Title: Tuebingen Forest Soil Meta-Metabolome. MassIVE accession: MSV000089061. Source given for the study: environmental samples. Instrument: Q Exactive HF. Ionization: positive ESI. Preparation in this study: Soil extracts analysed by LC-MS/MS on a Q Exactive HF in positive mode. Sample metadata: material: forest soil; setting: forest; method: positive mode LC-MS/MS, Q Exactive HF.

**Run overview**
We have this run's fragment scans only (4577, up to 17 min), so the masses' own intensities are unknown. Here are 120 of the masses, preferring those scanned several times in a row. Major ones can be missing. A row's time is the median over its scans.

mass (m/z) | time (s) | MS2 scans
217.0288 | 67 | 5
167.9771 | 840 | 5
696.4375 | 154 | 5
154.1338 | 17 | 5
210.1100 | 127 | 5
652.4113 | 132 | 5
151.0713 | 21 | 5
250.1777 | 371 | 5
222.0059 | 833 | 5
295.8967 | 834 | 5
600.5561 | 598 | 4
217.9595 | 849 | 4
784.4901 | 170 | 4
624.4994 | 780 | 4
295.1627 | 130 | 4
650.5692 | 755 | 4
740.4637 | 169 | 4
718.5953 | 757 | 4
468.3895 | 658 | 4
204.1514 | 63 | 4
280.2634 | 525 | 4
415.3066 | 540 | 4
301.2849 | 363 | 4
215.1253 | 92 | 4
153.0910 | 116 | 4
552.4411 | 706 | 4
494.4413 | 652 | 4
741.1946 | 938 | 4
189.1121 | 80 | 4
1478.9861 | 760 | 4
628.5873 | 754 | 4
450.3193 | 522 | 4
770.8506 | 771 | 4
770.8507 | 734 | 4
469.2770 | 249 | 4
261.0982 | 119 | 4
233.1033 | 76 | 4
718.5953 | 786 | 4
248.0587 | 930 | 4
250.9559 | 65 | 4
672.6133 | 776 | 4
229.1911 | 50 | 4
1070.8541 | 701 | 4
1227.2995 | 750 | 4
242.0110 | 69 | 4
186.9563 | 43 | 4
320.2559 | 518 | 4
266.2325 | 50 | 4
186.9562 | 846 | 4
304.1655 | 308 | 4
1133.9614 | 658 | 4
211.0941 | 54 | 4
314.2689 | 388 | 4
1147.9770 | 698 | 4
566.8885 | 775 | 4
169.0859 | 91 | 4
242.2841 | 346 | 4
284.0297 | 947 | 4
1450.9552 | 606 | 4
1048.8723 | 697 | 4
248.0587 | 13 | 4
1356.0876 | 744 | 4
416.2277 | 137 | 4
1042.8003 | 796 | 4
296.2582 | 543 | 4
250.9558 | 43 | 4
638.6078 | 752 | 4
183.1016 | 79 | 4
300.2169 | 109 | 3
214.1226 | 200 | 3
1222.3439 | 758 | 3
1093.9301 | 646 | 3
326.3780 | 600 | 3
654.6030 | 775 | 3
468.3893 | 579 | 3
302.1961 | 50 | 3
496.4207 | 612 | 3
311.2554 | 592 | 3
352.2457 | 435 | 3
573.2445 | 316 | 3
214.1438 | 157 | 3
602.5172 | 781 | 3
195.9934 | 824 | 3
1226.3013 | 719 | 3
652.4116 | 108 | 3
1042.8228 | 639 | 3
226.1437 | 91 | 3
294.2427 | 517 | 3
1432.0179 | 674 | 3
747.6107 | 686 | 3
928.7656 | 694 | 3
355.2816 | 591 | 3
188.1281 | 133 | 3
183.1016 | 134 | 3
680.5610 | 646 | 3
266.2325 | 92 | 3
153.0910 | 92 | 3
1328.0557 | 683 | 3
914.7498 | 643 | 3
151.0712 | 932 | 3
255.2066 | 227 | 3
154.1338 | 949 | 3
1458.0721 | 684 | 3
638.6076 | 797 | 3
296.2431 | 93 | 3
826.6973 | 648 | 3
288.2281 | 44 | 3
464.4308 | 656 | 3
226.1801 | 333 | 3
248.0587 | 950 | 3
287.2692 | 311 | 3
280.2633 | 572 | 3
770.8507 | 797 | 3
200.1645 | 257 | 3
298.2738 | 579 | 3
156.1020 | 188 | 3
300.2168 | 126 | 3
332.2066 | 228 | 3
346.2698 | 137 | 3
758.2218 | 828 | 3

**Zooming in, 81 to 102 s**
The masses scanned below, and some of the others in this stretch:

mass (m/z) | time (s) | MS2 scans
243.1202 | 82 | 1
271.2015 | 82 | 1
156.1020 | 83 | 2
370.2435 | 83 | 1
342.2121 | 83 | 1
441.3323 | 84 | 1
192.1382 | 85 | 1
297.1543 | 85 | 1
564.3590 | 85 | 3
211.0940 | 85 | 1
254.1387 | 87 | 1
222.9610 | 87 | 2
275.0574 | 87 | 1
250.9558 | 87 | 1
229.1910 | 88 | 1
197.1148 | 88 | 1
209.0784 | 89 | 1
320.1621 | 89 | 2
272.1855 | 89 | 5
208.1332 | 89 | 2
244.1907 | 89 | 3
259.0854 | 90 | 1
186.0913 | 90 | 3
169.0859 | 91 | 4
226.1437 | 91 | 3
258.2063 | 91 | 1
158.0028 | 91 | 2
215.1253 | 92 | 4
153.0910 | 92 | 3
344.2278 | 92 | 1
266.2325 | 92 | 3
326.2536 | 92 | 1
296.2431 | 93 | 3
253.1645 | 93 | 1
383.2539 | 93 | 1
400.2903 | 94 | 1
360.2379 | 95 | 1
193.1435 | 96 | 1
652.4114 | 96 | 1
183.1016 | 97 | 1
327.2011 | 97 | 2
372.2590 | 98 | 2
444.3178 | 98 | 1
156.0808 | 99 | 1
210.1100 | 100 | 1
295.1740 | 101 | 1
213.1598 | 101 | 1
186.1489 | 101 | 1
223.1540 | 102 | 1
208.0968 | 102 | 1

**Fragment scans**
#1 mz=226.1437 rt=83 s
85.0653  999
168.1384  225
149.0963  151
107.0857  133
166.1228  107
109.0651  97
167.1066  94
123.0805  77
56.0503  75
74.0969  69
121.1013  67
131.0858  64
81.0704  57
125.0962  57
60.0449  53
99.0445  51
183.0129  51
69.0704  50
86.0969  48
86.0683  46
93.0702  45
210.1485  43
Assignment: Best ion formula, uncertain: C12H20NO3+. Estimated probability 0.90.
Peak formulas, by exact mass:
56.0503: C3H6N+
60.0449: C2H6NO+
69.0704: C5H9+
74.0969: C4H12N+
81.0704: C6H9+
85.0653: C5H9O+
86.0969: C5H12N+
93.0702: C7H9+
99.0445: C5H7O2+
107.0857: C8H11+
109.0651: C7H9O+
121.1013: C9H13+
123.0805: C8H11O+
125.0962: C8H13O+
131.0858: C10H11+
149.0963: C10H13O+
166.1228: C10H16NO+
167.1066: C10H15O2+
168.1384: C10H18NO+

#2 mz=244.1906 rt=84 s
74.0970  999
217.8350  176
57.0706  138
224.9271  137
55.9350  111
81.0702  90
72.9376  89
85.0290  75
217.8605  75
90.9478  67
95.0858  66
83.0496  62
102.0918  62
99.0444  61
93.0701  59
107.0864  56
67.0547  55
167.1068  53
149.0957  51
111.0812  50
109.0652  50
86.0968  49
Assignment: Composition C13H26NO3+; not identified further. Estimated probability 0.95.
Peak formulas, by exact mass:
57.0706: C4H9+
67.0547: C5H7+
74.0970: C4H12N+
81.0702: C6H9+
83.0496: C5H7O+
85.0290: C4H5O2+
86.0968: C5H12N+
93.0701: C7H9+
95.0858: C7H11+
99.0444: C5H7O2+
102.0918: C5H12NO+
107.0864: C8H11+
109.0652: C7H9O+
111.0812: C7H11O+
149.0957: C10H13O+
167.1068: C10H15O2+

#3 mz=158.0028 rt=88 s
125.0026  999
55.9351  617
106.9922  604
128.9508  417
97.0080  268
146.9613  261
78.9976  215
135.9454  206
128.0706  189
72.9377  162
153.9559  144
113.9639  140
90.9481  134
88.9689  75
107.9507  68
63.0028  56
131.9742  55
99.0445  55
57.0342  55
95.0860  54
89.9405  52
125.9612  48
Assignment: No annotation.

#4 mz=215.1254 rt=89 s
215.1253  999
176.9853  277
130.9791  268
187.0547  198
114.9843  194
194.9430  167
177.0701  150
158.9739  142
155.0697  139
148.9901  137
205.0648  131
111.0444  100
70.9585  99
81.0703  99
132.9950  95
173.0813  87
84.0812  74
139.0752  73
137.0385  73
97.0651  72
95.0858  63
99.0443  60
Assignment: By mass alone: 84.0812 C5H10N+.

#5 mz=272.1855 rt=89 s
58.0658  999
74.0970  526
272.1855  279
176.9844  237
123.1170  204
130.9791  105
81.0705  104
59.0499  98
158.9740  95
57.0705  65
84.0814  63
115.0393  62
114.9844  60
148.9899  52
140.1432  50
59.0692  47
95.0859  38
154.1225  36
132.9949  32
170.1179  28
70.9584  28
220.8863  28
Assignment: Likely formula C14H25NO4 ([M+H]+, ion C14H26NO4+). Estimated probability 0.84.
Peak formulas, by exact mass:
57.0705: C4H9+
58.0658: C3H8N+
59.0499: C3H7O+
74.0970: C4H12N+
81.0705: C6H9+
84.0814: C5H10N+
115.0393: C5H7O3+
123.1170: C9H15+
140.1432: C9H18N+
272.1855: C14H26NO4+ (precursor)
Possible structures for C14H25NO4 [M+H]+ (probability):
CC1(C)CC(OC(=O)CCCC(=O)O)CC(C)(C)N1: 0.41
COC(=O)CCC(=O)OC1CC(C)(C)NC(C)(C)C1: 0.19
CC(CC(=O)OC1CC(C)(C)NC(C)(C)C1)C(=O)O: 0.04
none of these: 0.36

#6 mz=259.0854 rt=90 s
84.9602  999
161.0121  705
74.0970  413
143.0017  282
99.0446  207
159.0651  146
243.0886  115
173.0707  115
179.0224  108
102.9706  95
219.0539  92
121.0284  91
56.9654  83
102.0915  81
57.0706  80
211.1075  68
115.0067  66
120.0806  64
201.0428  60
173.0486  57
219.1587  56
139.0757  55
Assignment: By mass alone: 139.0757 C8H11O2+, 121.0284 C7H5O2+, 102.0915 C5H12NO+, 99.0446 C5H7O2+, 74.0970 C4H12N+.

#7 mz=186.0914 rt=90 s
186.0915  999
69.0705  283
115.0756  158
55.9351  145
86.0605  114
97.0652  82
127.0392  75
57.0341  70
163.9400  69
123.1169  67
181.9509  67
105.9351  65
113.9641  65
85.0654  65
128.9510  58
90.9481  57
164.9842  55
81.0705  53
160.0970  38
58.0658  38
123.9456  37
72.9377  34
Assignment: By mass alone: 123.1169 C9H15+, 85.0654 C5H9O+, 81.0705 C6H9+, 69.0705 C5H9+, 58.0658 C3H8N+, 57.0341 C3H5O+.

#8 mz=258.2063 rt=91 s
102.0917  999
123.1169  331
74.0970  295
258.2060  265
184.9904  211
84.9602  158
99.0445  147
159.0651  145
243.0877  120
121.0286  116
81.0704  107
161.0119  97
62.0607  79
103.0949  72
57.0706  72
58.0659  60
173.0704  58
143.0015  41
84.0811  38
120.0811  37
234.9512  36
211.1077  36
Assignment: Likely formula C14H27NO3 ([M+H]+, ion C14H28NO3+). Estimated probability 0.82.
Peak formulas, by exact mass:
57.0706: C4H9+
58.0659: C3H8N+
62.0607: C2H8NO+
74.0970: C4H12N+
81.0704: C6H9+
99.0445: C5H7O2+
102.0917: C5H12NO+
123.1169: C9H15+
258.2060: C14H28NO3+ (precursor)

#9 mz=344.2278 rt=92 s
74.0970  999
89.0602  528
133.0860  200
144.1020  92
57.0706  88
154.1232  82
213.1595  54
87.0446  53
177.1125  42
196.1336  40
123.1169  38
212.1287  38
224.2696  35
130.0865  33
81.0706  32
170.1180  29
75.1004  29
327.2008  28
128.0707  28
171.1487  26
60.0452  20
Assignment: Composition C14H34NO8+; not identified further. Estimated probability 1.00. Likely class: Organooxygen compounds.
Peak formulas, by exact mass:
57.0706: C4H9+
87.0446: C4H7O2+
89.0602: C4H9O2+
133.0860: C6H13O3+
154.1232: C9H16NO+
177.1125: C8H17O4+
196.1336: C11H18NO2+

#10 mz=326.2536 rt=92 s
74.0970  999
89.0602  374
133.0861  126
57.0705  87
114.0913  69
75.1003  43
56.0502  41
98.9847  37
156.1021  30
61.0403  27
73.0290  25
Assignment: Best ion formula, uncertain: C15H36NO6+. The call may need more than this one scan. Estimated probability 0.72.
Peak formulas, by exact mass:
57.0705: C4H9+
89.0602: C4H9O2+
133.0861: C6H13O3+

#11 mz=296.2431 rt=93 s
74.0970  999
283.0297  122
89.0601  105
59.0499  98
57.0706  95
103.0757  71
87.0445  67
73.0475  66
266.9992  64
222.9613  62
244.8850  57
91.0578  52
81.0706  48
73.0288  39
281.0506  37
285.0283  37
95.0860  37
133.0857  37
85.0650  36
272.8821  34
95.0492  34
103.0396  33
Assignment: Best ion formula, uncertain: C14H34NO5+. This ion alone may not settle the call. Estimated probability 0.70.
Peak formulas, by exact mass:
57.0706: C4H9+
59.0499: C3H7O+
74.0970: C4H12N+
81.0706: C6H9+
87.0445: C4H7O2+
89.0601: C4H9O2+
103.0757: C5H11O2+

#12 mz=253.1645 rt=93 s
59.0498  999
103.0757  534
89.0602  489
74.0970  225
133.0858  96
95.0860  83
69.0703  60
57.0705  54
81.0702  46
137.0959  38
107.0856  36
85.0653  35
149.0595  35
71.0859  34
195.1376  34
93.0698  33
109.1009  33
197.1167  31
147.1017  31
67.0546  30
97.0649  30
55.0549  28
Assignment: [M+H]+ of C11H24O6, probably 2,5,8,11,14-Pentaoxahexadecan-16-ol, COCCOCCOCCOCCOCCO. Estimated probability 0.87. Likely class: Organooxygen compounds.
Peak formulas, by exact mass:
57.0705: C4H9+
59.0498: C3H7O+
69.0703: C5H9+
81.0702: C6H9+
89.0602: C4H9O2+
95.0860: C7H11+
103.0757: C5H11O2+ from *CCOCCOC
133.0858: C6H13O3+
Possible structures for C11H24O6 [M+H]+ (probability):
2,5,8,11,14-Pentaoxahexadecan-16-ol, COCCOCCOCCOCCOCCO: 0.87
none of these: 0.13

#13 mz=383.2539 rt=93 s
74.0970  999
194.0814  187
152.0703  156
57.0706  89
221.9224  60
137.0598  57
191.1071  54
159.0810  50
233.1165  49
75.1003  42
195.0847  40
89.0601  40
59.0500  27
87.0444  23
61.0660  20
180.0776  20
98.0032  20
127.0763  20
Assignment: Best ion formula, uncertain: C20H35N2O5+. This ion alone may not settle the call. Estimated probability 0.62.
Peak formulas, by exact mass:
57.0706: C4H9+
74.0970: C4H12N+
137.0598: C8H9O2+
152.0703: C8H10NO2+
159.0810: C11H11O+
191.1071: C12H15O2+
194.0814: C10H12NO3+

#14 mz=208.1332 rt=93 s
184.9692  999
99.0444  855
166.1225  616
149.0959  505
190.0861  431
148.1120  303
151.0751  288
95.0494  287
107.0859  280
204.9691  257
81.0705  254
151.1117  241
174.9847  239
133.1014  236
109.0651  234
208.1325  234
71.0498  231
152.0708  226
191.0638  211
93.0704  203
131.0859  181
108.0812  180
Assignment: Best ion formula, uncertain: C12H18NO2+. Estimated probability 0.84.
Peak formulas, by exact mass:
71.0498: C4H7O+
81.0705: C6H9+
93.0704: C7H9+
95.0494: C6H7O+
99.0444: C5H7O2+
107.0859: C8H11+
108.0812: C7H10N+
109.0651: C7H9O+
131.0859: C10H11+
133.1014: C10H13+
148.1120: C10H14N+
149.0959: C10H13O+
151.0751: C9H11O2+
151.1117: C10H15O+
152.0708: C8H10NO2+
166.1225: C10H16NO+
208.1325: C12H18NO2+ (precursor)

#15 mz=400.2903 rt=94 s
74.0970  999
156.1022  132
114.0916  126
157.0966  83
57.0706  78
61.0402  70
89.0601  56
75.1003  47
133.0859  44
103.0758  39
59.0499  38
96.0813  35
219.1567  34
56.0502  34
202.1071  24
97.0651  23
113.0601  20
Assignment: Best ion formula, uncertain: C18H42NO8+. The call may need more than this one scan. Estimated probability 0.67.
Peak formulas, by exact mass:
57.0706: C4H9+
89.0601: C4H9O2+
133.0859: C6H13O3+
156.1022: C8H14NO2+

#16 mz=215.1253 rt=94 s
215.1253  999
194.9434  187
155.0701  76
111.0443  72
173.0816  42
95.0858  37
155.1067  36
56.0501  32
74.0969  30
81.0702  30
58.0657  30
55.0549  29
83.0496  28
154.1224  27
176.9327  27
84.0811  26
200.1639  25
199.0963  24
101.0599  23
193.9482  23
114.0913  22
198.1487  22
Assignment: By mass alone: 84.0811 C5H10N+, 74.0969 C4H12N+, 58.0657 C3H8N+.

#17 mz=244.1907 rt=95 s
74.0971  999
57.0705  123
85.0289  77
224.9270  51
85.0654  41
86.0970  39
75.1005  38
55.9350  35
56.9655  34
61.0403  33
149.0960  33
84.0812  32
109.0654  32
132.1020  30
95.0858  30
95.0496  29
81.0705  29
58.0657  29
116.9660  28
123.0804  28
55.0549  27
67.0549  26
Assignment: Composition C13H26NO3+; not identified further. Estimated probability 0.99.
Peak formulas, by exact mass:
57.0705: C4H9+
74.0971: C4H12N+
85.0289: C4H5O2+
85.0654: C5H9O+

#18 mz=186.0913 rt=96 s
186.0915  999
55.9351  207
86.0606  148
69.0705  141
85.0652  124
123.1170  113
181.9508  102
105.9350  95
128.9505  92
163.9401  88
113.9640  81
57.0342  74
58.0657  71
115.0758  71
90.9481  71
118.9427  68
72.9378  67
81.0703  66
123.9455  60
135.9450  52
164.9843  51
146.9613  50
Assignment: By mass alone: 123.1170 C9H15+, 86.0606 C4H8NO+, 85.0652 C5H9O+, 81.0703 C6H9+, 69.0705 C5H9+, 58.0657 C3H8N+.

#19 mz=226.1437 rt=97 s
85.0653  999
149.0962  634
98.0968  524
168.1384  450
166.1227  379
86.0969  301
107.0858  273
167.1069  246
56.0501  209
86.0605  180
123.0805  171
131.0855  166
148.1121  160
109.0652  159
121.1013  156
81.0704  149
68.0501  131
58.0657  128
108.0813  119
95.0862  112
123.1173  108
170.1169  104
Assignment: Best ion formula, uncertain: C12H20NO3+. Estimated probability 0.90.
Peak formulas, by exact mass:
56.0501: C3H6N+
58.0657: C3H8N+
68.0501: C4H6N+
81.0704: C6H9+
85.0653: C5H9O+
86.0605: C4H8NO+
86.0969: C5H12N+
95.0862: C7H11+
98.0968: C6H12N+
107.0858: C8H11+
108.0813: C7H10N+
109.0652: C7H9O+
121.1013: C9H13+
123.0805: C8H11O+
123.1173: C9H15+
131.0855: C10H11+
148.1121: C10H14N+
149.0962: C10H13O+
166.1227: C10H16NO+
167.1069: C10H15O2+
168.1384: C10H18NO+

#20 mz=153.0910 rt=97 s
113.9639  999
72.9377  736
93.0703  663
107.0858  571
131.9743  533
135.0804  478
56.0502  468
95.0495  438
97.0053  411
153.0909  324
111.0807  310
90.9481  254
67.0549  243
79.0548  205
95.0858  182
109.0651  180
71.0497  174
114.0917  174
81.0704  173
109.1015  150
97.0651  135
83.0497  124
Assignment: Composition C9H13O2+; not identified further. Estimated probability 0.99.
Peak formulas, by exact mass:
67.0549: C5H7+
71.0497: C4H7O+
79.0548: C6H7+
81.0704: C6H9+
83.0497: C5H7O+
93.0703: C7H9+
95.0495: C6H7O+
95.0858: C7H11+
97.0651: C6H9O+
107.0858: C8H11+
109.0651: C7H9O+
109.1015: C8H13+
111.0807: C7H11O+
135.0804: C9H11O+
153.0909: C9H13O2+ (precursor)

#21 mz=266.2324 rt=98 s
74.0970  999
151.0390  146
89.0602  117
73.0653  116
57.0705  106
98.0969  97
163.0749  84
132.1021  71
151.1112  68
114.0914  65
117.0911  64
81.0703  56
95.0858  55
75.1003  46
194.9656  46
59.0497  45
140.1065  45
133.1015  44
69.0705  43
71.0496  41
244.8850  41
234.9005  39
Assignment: By mass alone: 74.0970 C4H12N+, 57.0705 C4H9+.

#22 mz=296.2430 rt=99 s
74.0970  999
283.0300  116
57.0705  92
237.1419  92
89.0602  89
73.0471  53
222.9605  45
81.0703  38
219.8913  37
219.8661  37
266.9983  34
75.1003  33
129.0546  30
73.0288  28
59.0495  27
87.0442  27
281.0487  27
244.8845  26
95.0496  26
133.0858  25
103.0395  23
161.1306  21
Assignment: Best ion formula, uncertain: C14H34NO5+. This ion alone may not settle the call. Estimated probability 0.64.
Peak formulas, by exact mass:
57.0705: C4H9+
74.0970: C4H12N+
89.0602: C4H9O2+

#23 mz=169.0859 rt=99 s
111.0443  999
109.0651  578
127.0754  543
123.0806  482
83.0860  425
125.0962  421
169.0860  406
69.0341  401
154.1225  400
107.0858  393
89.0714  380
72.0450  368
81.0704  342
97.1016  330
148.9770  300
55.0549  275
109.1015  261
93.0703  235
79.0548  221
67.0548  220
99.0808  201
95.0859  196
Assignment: Likely formula C9H12O3 ([M+H]+, ion C9H13O3+). Estimated probability 0.88.
Peak formulas, by exact mass:
55.0549: C4H7+
67.0548: C5H7+
69.0341: C4H5O+
79.0548: C6H7+
81.0704: C6H9+
83.0860: C6H11+
93.0703: C7H9+
95.0859: C7H11+
97.1016: C7H13+
99.0808: C6H11O+
107.0858: C8H11+
109.0651: C7H9O+
111.0443: C6H7O2+
123.0806: C8H11O+
125.0962: C8H13O+
127.0754: C7H11O2+
169.0860: C9H13O3+ (precursor)

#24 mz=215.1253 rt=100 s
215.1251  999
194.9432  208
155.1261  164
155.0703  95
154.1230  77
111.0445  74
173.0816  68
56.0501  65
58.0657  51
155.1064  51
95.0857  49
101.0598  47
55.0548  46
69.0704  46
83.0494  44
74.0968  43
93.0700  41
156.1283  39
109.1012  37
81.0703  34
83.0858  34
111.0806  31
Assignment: By mass alone: 155.0703 C8H11O3+, 74.0968 C4H12N+, 58.0657 C3H8N+.

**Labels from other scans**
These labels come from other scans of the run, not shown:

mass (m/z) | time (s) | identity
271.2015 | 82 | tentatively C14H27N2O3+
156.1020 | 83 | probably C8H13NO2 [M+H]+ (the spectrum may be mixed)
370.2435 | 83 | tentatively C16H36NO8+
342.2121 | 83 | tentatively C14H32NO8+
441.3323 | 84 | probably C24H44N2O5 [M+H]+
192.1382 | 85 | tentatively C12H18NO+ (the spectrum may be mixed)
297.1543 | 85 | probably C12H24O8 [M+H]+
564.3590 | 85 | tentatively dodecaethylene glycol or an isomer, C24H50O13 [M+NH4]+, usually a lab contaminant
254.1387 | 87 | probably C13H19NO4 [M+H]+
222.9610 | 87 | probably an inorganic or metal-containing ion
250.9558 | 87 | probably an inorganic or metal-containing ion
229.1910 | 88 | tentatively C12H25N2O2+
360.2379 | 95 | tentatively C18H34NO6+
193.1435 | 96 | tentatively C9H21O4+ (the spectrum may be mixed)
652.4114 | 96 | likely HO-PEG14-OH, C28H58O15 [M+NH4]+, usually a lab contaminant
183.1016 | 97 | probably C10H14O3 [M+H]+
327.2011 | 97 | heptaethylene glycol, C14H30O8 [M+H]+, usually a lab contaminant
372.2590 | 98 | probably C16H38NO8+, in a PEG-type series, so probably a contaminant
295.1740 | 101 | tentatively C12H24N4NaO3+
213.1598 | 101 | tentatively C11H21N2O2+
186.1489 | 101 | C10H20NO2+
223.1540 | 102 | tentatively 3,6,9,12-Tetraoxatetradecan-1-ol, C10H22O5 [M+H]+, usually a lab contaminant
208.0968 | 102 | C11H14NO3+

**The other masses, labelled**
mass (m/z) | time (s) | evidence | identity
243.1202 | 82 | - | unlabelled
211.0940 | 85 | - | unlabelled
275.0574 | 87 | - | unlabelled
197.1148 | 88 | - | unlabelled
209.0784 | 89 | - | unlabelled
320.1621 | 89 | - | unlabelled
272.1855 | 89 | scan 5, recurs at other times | probably C14H25NO4 [M+H]+ (perhaps background, or a peak's tail)
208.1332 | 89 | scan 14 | tentatively C12H18NO2+
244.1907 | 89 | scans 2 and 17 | C13H26NO3+
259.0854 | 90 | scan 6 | unlabelled
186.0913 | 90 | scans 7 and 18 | unlabelled
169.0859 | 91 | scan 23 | probably C9H12O3 [M+H]+
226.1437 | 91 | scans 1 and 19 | tentatively C12H20NO3+
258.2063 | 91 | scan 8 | probably C14H27NO3 [M+H]+
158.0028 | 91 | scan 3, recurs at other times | unlabelled (perhaps background, or a peak's tail)
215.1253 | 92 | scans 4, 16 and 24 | unlabelled
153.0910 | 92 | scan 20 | C9H13O2+
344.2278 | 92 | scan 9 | C14H34NO8+
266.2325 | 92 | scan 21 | unlabelled
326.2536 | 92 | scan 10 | tentatively C15H36NO6+
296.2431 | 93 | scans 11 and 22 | tentatively C14H34NO5+
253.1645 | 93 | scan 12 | likely 2,5,8,11,14-Pentaoxahexadecan-16-ol, C11H24O6 [M+H]+, usually a lab contaminant
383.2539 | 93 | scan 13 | tentatively C20H35N2O5+
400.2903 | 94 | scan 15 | tentatively C18H42NO8+
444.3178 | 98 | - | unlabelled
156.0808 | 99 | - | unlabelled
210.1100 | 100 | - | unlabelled